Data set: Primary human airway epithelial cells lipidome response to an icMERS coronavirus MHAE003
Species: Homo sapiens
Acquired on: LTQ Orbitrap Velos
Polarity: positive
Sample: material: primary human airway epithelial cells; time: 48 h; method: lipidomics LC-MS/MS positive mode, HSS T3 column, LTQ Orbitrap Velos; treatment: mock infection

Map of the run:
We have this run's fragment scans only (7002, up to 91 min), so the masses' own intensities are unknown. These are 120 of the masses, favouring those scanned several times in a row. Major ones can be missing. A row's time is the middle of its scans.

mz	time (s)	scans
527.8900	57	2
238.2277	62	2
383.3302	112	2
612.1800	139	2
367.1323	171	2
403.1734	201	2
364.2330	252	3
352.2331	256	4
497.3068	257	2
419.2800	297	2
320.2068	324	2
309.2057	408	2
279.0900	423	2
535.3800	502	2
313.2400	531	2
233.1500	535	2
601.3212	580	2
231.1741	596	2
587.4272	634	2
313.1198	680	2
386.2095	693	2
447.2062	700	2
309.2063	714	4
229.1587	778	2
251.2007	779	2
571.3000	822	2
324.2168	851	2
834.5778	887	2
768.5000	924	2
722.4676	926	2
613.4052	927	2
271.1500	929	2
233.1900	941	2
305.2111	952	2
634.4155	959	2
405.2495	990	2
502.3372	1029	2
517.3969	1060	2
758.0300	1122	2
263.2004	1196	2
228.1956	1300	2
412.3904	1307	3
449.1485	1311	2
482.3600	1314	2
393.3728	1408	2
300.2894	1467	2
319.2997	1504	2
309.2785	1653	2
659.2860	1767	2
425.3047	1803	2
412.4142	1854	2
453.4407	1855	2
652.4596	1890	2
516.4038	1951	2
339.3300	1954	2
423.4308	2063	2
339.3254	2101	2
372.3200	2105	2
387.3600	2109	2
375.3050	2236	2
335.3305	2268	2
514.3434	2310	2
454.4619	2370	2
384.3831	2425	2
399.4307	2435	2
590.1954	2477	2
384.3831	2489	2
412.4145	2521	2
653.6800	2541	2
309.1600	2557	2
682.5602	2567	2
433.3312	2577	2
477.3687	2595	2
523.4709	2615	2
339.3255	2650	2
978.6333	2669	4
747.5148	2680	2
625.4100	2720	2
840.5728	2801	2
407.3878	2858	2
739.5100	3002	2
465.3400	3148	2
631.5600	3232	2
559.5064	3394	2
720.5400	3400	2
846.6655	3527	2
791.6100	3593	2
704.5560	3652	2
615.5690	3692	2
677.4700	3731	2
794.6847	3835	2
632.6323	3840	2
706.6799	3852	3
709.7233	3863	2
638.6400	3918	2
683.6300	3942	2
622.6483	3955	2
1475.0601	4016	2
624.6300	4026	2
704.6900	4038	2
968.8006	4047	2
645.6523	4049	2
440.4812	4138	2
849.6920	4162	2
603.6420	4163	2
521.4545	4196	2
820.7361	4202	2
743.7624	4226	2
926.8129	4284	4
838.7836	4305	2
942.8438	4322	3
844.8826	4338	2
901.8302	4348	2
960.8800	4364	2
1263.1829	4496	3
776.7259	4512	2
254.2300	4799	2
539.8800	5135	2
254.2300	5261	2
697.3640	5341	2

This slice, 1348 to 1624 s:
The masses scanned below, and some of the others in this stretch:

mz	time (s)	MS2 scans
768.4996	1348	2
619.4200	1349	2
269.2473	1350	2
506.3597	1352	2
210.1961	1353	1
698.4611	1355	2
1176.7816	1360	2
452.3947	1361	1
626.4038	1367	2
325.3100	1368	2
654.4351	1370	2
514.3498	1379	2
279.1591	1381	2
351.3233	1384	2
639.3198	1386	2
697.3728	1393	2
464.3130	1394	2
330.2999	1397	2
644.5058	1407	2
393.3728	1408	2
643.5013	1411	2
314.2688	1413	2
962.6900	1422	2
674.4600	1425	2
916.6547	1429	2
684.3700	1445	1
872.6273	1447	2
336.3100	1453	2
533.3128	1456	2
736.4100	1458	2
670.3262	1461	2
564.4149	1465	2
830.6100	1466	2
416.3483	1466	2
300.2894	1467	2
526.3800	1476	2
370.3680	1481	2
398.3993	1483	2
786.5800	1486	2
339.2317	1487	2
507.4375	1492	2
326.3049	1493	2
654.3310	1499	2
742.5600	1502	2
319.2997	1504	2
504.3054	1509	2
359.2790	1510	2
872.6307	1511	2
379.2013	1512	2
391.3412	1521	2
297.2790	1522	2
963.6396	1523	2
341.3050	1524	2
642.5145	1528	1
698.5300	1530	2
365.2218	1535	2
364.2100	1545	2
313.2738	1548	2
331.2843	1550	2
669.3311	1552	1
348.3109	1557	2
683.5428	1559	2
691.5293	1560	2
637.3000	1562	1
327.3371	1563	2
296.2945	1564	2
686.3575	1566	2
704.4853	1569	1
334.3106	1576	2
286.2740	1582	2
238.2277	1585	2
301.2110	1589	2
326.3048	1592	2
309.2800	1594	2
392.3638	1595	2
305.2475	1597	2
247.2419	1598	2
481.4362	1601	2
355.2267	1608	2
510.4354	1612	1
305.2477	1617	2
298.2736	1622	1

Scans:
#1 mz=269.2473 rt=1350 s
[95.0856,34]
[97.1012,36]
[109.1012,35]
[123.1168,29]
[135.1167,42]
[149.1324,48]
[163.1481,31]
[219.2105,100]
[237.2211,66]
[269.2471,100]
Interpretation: Ion formula C17H33O2+; adduct and structure open.
Peaks: 95.0856 C7H11+ loss of C10H22O2 | 97.1012 C7H13+ loss of C10H20O2 | 109.1012 C8H13+ loss of C9H20O2 | 123.1168 C9H15+ loss of C8H18O2 | 135.1167 C10H15+ | 219.2105 C16H27+ | 237.2211 C16H29O+ loss of CH4O | 269.2471 C17H33O2+ (precursor)
Chance of each structure for C17H34O3 [M+H-H2O]+: methyl 7-hydroxyhexadecanoate, CCCCCCCCCC(O)CCCCCC(=O)OC 7% | methyl 10-hydroxyhexadecanoate, CCCCCCC(O)CCCCCCCCC(=O)OC 7% | methyl 8-hydroxyhexadecanoate, CCCCCCCCC(O)CCCCCCC(=O)OC 6% | methyl 6-hydroxyhexadecanoate, CCCCCCCCCCC(O)CCCCC(=O)OC 5% | methyl 9-hydroxyhexadecanoate, CCCCCCCC(O)CCCCCCCC(=O)OC 3% | other 72%

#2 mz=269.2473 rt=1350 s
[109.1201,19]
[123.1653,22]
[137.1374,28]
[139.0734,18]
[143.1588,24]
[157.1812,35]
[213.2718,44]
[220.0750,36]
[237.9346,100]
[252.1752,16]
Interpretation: Ion formula C17H33O2+; adduct and structure open. A better scan would help confirm this. Much of the strong signal is not assigned to this ion.

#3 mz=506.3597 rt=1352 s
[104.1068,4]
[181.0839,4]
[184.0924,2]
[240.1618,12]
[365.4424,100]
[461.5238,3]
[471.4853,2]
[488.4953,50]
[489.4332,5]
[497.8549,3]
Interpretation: Tentative composition C26H53NO6P+.

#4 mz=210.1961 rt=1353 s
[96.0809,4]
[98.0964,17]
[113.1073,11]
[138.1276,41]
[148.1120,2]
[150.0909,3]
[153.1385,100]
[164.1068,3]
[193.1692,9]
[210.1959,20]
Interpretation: C12H24N3+; most likely C12H23N3 as [M+H]+. No structure assigned.
Peaks: 98.0964 C6H12N+ loss of C6H12N2 | 113.1073 C6H13N2+ loss of C6H11N | 138.1276 C9H16N+ loss of C3H8N2 | 153.1385 C9H17N2+ loss of C3H7N | 193.1692 C12H21N2+ loss of NH3 | 210.1959 C12H24N3+ (precursor)

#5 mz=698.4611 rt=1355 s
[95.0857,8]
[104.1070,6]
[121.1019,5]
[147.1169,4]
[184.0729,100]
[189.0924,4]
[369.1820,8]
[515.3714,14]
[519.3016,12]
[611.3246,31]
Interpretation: Low-mass fragments fit 121.1019 C9H13+, 104.1070 C5H14NO+, 95.0857 C7H11+. Formula: undetermined. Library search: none.

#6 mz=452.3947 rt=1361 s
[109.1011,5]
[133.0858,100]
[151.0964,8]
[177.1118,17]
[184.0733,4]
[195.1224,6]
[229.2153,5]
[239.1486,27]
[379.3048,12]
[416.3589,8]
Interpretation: [M+NH4]+ of C24H50O6; a weak lead is CCCCCCCCCCCCCCOCCOCCOCCOCCOCCO or something close to it. Class: Organooxygen compounds.
Peaks: 109.1011 C8H13+ | 151.0964 C6H15O4+ | 195.1224 C8H19O5+ | 229.2153 C14H29O2+ | 239.1486 C10H23O6+ | 379.3048 C20H43O6+ loss of C4H11N

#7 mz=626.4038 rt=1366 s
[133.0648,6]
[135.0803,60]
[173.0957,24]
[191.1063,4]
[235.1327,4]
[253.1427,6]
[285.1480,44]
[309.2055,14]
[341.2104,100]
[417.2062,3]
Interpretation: C37H56NO7+; most likely C37H52O7 as [M+NH4]+. No structure assigned.
Peaks: 133.0648 C9H9O+ | 135.0803 C9H11O+ | 173.0957 C12H13O+ | 191.1063 C12H15O2+ | 253.1427 C14H21O4+ | 285.1480 C18H21O3+ | 309.2055 C18H29O4+ | 341.2104 C22H29O3+

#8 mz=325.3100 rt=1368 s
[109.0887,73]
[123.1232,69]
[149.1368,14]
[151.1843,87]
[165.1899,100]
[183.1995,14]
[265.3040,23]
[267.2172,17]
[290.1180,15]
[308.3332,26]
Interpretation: Tentative composition C21H41O2+. A better scan would help confirm this. Much of the strong signal is not assigned to this ion.

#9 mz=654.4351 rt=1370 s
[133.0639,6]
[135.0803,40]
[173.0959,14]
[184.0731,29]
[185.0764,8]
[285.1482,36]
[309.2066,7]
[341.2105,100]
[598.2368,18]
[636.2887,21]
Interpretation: Tentative composition C39H60NO7+.
Peaks: 133.0639 C9H9O+ | 135.0803 C9H11O+ | 173.0959 C12H13O+ | 285.1482 C18H21O3+ | 309.2066 C18H29O4+ | 341.2105 C22H29O3+

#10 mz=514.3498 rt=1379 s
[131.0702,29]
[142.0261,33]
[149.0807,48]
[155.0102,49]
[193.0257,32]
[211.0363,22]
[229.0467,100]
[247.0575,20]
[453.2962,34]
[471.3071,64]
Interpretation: Tentative composition C24H53NO8P+.
Peaks: 131.0702 C6H11O3+ | 149.0807 C6H13O4+ | 155.0102 C3H8O5P+ | 193.0257 C6H10O5P+ | 211.0363 C6H12O6P+ | 229.0467 C6H14O7P+ | 247.0575 C6H16O8P+ | 453.2962 C22H46O7P+ loss of C2H7NO | 471.3071 C22H48O8P+ loss of C2H5N

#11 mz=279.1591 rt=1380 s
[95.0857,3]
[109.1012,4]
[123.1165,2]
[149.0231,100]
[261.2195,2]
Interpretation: [M+H]+ of C16H22O4; a weak lead is Dibutyl phthalate, CCCCOC(=O)c1ccccc1C(=O)OCCCC or something close to it.
Peaks: 149.0231 C8H5O3+ loss of C8H18O

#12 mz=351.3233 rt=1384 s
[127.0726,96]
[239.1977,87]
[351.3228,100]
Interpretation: C19H39N6+; most likely C19H38N6 as [M+H]+. No structure assigned.
Peaks: 239.1977 C11H23N6+ loss of C8H16 | 351.3228 C19H39N6+ (precursor)
Chance of each structure for C19H38N6 [M+H]+: CC(C)(C)CC(C)(C)Nc1nc(N)nc(NC(C)(C)CC(C)(C)C)n1 (in silico) 16% | 2-N,4-N-bis(2-ethylhexyl)-1,3,5-triazine-2,4,6-triamine, CCCCC(CC)CNc1nc(N)nc(NCC(CC)CCCC)n1 3% | other 81%

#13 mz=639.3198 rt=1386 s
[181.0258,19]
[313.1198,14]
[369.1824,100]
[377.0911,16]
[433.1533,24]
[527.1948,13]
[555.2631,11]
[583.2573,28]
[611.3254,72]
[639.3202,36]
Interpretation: Mass differences fit CO to 611.3254, C4H8 to 583.2573. Formula candidates: C33H53O8P2+, score 0.42. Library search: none.

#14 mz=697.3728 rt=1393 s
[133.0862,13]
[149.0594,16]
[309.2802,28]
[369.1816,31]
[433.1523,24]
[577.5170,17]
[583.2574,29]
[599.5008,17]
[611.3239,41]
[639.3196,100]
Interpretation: Low-mass fragments fit 133.0862 C6H13O3+. Formula: undetermined. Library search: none.

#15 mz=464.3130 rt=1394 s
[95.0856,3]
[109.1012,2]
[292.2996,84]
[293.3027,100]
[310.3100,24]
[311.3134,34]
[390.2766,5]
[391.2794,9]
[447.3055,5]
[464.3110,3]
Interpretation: Ion formula C23H47NO6P+; adduct and structure open.

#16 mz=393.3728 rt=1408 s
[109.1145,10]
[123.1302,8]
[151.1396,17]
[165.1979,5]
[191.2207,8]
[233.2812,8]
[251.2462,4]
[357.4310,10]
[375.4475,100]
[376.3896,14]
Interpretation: Tentative composition C26H49O2+. A better scan would help confirm this. Much of the strong signal is not assigned to this ion.

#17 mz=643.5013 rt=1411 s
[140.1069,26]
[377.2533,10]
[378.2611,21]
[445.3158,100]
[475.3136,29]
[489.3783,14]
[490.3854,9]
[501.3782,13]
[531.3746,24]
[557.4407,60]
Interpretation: Likely inorganic or metal-containing ion. A better scan would help confirm this.

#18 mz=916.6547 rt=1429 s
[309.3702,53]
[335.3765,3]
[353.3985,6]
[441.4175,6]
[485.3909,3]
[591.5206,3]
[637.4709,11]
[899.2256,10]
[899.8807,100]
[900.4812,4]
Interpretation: Tentative composition C46H94NO16+. A better scan would help confirm this. Much of the strong signal is not assigned to this ion.

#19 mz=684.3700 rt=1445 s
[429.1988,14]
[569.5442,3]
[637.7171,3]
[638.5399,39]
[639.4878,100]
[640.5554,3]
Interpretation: Likely siloxane background ion. A better scan would help confirm this.

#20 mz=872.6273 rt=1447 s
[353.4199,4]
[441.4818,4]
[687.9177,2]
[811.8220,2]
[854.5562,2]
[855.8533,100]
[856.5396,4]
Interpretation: Ion formula C44H90NO15+; adduct and structure open. A better scan would help confirm this. Much of the strong signal is not assigned to this ion.

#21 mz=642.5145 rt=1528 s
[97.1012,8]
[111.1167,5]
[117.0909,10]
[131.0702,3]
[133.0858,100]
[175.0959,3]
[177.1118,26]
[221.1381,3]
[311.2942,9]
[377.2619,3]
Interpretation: C33H72NO10+; most likely C33H68O10 as [M+NH4]+. No structure assigned.
Peaks: 97.1012 C7H13+ | 111.1167 C8H15+ | 117.0909 C6H13O2+ | 133.0858 C6H13O3+ | 177.1118 C8H17O4+ | 311.2942 C20H39O2+

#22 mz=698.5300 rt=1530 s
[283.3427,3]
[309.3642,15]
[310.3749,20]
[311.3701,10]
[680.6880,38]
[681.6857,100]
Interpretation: Tentative composition C36H74NO11+. What was isolated is the M+2 isotope of that ion.

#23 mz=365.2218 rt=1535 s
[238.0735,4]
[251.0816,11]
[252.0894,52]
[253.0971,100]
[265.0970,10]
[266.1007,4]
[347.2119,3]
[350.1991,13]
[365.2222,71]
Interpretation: C23H29N2O2+; most likely C23H28N2O2 as [M+H]+. No structure assigned. Class: Anthracenes.
Peaks: 251.0816 C15H11N2O2+ loss of C8H18 | 252.0894 C15H12N2O2+• | 253.0971 C15H13N2O2+ loss of C8H16 | 265.0970 C16H13N2O2+ loss of C7H16 | 350.1991 C22H26N2O2+• | 365.2222 C23H29N2O2+ (precursor)
Chance of each structure for C23H28N2O2 [M+H]+: 1-(methylamino)-4-(octylamino)anthracene-9,10-dione, CCCCCCCCNc1ccc(NC)c2c1C(=O)c1ccccc1C2=O 48% | 1-(2-ethylhexylamino)-4-(methylamino)anthracene-9,10-dione, CCCCC(CC)CNc1ccc(NC)c2c1C(=O)c1ccccc1C2=O 3% | other 49%

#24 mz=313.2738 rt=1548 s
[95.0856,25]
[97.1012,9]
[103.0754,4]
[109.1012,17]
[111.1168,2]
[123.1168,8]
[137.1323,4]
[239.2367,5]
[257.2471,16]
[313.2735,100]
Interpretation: Probably MG 16:0, C19H38O4, as [M+H-H2O]+.
Peaks: 95.0856 C7H11+ | 97.1012 C7H13+ | 103.0754 C5H11O2+ | 109.1012 C8H13+ | 111.1168 C8H15+ | 123.1168 C9H15+ loss of C10H22O3 | 137.1323 C10H17+ loss of C9H20O3 | 239.2367 C16H31O+ loss of C3H6O2 | 257.2471 C16H33O2+ loss of C3H4O | 313.2735 C19H37O3+ (precursor)

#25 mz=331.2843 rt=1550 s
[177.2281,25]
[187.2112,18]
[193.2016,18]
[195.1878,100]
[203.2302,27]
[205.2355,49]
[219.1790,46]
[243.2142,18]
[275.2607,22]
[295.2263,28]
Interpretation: Tentative composition C19H39O4+. A better scan would help confirm this. Much of the strong signal is not assigned to this ion.

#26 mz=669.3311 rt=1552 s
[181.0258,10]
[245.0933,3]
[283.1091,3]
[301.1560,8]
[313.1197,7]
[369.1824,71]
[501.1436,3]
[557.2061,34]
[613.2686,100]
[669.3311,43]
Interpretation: Mass differences fit C4H8 to 613.2686. Formula candidates: C41H46N2NaO5+, score 0.14. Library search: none.

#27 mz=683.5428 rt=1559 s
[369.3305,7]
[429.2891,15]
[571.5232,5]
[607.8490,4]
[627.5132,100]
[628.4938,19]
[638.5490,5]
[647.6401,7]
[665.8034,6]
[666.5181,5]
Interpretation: Formula candidates: C41H71N4O4+, score 0.26. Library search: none.

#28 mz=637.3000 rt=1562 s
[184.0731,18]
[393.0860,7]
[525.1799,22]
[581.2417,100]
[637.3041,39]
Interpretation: Formula: undetermined. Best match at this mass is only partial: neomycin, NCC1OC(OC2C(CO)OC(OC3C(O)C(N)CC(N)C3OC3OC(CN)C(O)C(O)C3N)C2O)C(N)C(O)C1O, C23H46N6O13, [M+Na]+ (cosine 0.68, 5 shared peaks).

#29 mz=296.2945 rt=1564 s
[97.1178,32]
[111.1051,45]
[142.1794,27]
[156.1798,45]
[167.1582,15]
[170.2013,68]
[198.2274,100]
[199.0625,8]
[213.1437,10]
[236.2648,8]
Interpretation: Tentative composition C19H38NO+. A better scan would help confirm this.

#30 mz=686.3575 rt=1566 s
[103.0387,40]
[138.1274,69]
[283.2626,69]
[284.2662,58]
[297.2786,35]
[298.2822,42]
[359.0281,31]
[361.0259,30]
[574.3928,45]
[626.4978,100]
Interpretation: Low-mass fragments fit 138.1274 C9H16N+, 103.0387 C4H7O3+. Formula: undetermined. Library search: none.

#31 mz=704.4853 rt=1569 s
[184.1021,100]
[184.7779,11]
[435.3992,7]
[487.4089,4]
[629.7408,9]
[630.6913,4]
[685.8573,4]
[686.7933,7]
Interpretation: Formula candidates: C37H71NO9P+, score 0.08. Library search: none.

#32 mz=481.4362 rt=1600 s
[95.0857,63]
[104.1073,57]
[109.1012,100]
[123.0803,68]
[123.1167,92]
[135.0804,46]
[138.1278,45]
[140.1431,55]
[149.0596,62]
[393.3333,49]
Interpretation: Low-mass fragments fit 140.1431 C9H18N+, 138.1278 C9H16N+, 123.1167 C9H15+, 109.1012 C8H13+, 104.1073 C5H14NO+, 95.0857 C7H11+. Commonly read as 104.1073 (choline), though other structures fit. Formula candidates: C29H57N2O3+, score 0.12. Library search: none.

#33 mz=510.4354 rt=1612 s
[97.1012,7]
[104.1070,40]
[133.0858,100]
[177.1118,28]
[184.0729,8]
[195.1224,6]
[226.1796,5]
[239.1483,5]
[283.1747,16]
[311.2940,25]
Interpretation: Ion formula C27H60NO7+; adduct and structure open.
Peaks: 97.1012 C7H13+ | 195.1224 C8H19O5+ | 226.1796 C13H24NO2+ | 239.1483 C10H23O6+ | 283.1747 C12H27O7+

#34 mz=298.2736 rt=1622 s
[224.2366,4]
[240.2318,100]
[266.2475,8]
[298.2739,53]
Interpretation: C18H36NO2+; most likely C18H35NO2 as [M+H]+. No structure assigned.
Peaks: 240.2318 C15H30NO+ loss of C3H6O | 266.2475 C17H32NO+ loss of CH4O | 298.2739 C18H36NO2+ (precursor)

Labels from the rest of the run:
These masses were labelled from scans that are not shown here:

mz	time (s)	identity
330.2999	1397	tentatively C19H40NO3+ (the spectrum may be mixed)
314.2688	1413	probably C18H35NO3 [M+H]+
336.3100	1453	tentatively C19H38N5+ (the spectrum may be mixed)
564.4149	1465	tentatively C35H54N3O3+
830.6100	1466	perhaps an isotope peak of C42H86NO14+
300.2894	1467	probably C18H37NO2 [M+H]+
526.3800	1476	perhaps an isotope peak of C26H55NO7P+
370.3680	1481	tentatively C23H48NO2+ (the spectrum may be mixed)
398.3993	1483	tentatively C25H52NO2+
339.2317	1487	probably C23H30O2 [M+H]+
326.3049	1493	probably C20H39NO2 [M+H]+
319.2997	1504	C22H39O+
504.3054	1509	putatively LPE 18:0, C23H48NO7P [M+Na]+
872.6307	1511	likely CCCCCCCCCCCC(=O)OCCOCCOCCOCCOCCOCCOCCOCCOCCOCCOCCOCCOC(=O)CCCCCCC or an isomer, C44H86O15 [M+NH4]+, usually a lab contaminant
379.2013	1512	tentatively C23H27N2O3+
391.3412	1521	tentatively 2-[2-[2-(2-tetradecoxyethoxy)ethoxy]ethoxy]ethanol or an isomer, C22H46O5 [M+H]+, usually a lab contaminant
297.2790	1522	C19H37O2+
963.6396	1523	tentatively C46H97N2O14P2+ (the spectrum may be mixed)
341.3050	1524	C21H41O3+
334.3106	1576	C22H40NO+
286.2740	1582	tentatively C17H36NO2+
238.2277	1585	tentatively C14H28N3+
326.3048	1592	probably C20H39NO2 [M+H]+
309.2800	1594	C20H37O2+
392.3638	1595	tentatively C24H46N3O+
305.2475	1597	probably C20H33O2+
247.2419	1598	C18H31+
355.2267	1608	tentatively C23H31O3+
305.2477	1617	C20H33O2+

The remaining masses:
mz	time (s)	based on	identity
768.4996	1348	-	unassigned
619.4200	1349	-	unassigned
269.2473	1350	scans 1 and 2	C17H33O2+
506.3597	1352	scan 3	tentatively C26H53NO6P+
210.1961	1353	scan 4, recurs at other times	probably C12H23N3 [M+H]+ (perhaps background, or a peak's tail)
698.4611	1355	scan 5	unassigned
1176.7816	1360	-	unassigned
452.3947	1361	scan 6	tentatively CCCCCCCCCCCCCCOCCOCCOCCOCCOCCO or an isomer, C24H50O6 [M+NH4]+, usually a lab contaminant
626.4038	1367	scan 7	probably C37H52O7 [M+NH4]+
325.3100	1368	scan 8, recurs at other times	tentatively C21H41O2+ (the spectrum may be mixed) (perhaps background, or a peak's tail)
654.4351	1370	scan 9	tentatively C39H60NO7+
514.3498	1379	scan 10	tentatively C24H53NO8P+
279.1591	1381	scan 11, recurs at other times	tentatively Dibutyl phthalate or an isomer, C16H22O4 [M+H]+, usually a lab contaminant (perhaps background, or a peak's tail)
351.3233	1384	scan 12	probably C19H38N6 [M+H]+
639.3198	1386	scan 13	unassigned
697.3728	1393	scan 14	unassigned
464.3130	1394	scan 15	probably C23H47NO6P+
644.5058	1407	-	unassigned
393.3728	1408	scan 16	tentatively C26H49O2+ (the spectrum may be mixed)
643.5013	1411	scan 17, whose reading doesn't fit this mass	unassigned
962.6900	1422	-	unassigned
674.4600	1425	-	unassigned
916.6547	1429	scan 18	tentatively C46H94NO16+ (the spectrum may be mixed)
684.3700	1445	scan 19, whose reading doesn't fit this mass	unassigned
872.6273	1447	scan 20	probably C44H90NO15+ (the spectrum may be mixed)
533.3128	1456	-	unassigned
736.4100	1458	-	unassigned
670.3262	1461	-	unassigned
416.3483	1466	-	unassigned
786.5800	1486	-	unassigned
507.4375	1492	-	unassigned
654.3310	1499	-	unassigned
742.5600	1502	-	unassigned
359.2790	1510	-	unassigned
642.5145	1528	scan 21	probably C33H68O10 [M+NH4]+
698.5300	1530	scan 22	perhaps an isotope peak of C36H74NO11+
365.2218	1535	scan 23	probably C23H28N2O2 [M+H]+
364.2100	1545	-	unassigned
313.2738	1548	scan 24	likely MG 16:0, C19H38O4 [M+H-H2O]+
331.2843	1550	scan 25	tentatively C19H39O4+ (the spectrum may be mixed)
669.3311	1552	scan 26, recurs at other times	unassigned (perhaps background, or a peak's tail)
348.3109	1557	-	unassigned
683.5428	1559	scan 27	unassigned
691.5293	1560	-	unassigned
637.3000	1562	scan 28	unassigned
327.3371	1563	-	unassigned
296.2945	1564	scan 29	tentatively C19H38NO+
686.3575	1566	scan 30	unassigned
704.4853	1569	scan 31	unassigned
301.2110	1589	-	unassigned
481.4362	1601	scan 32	unassigned
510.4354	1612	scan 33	C27H60NO7+
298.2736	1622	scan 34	probably C18H35NO2 [M+H]+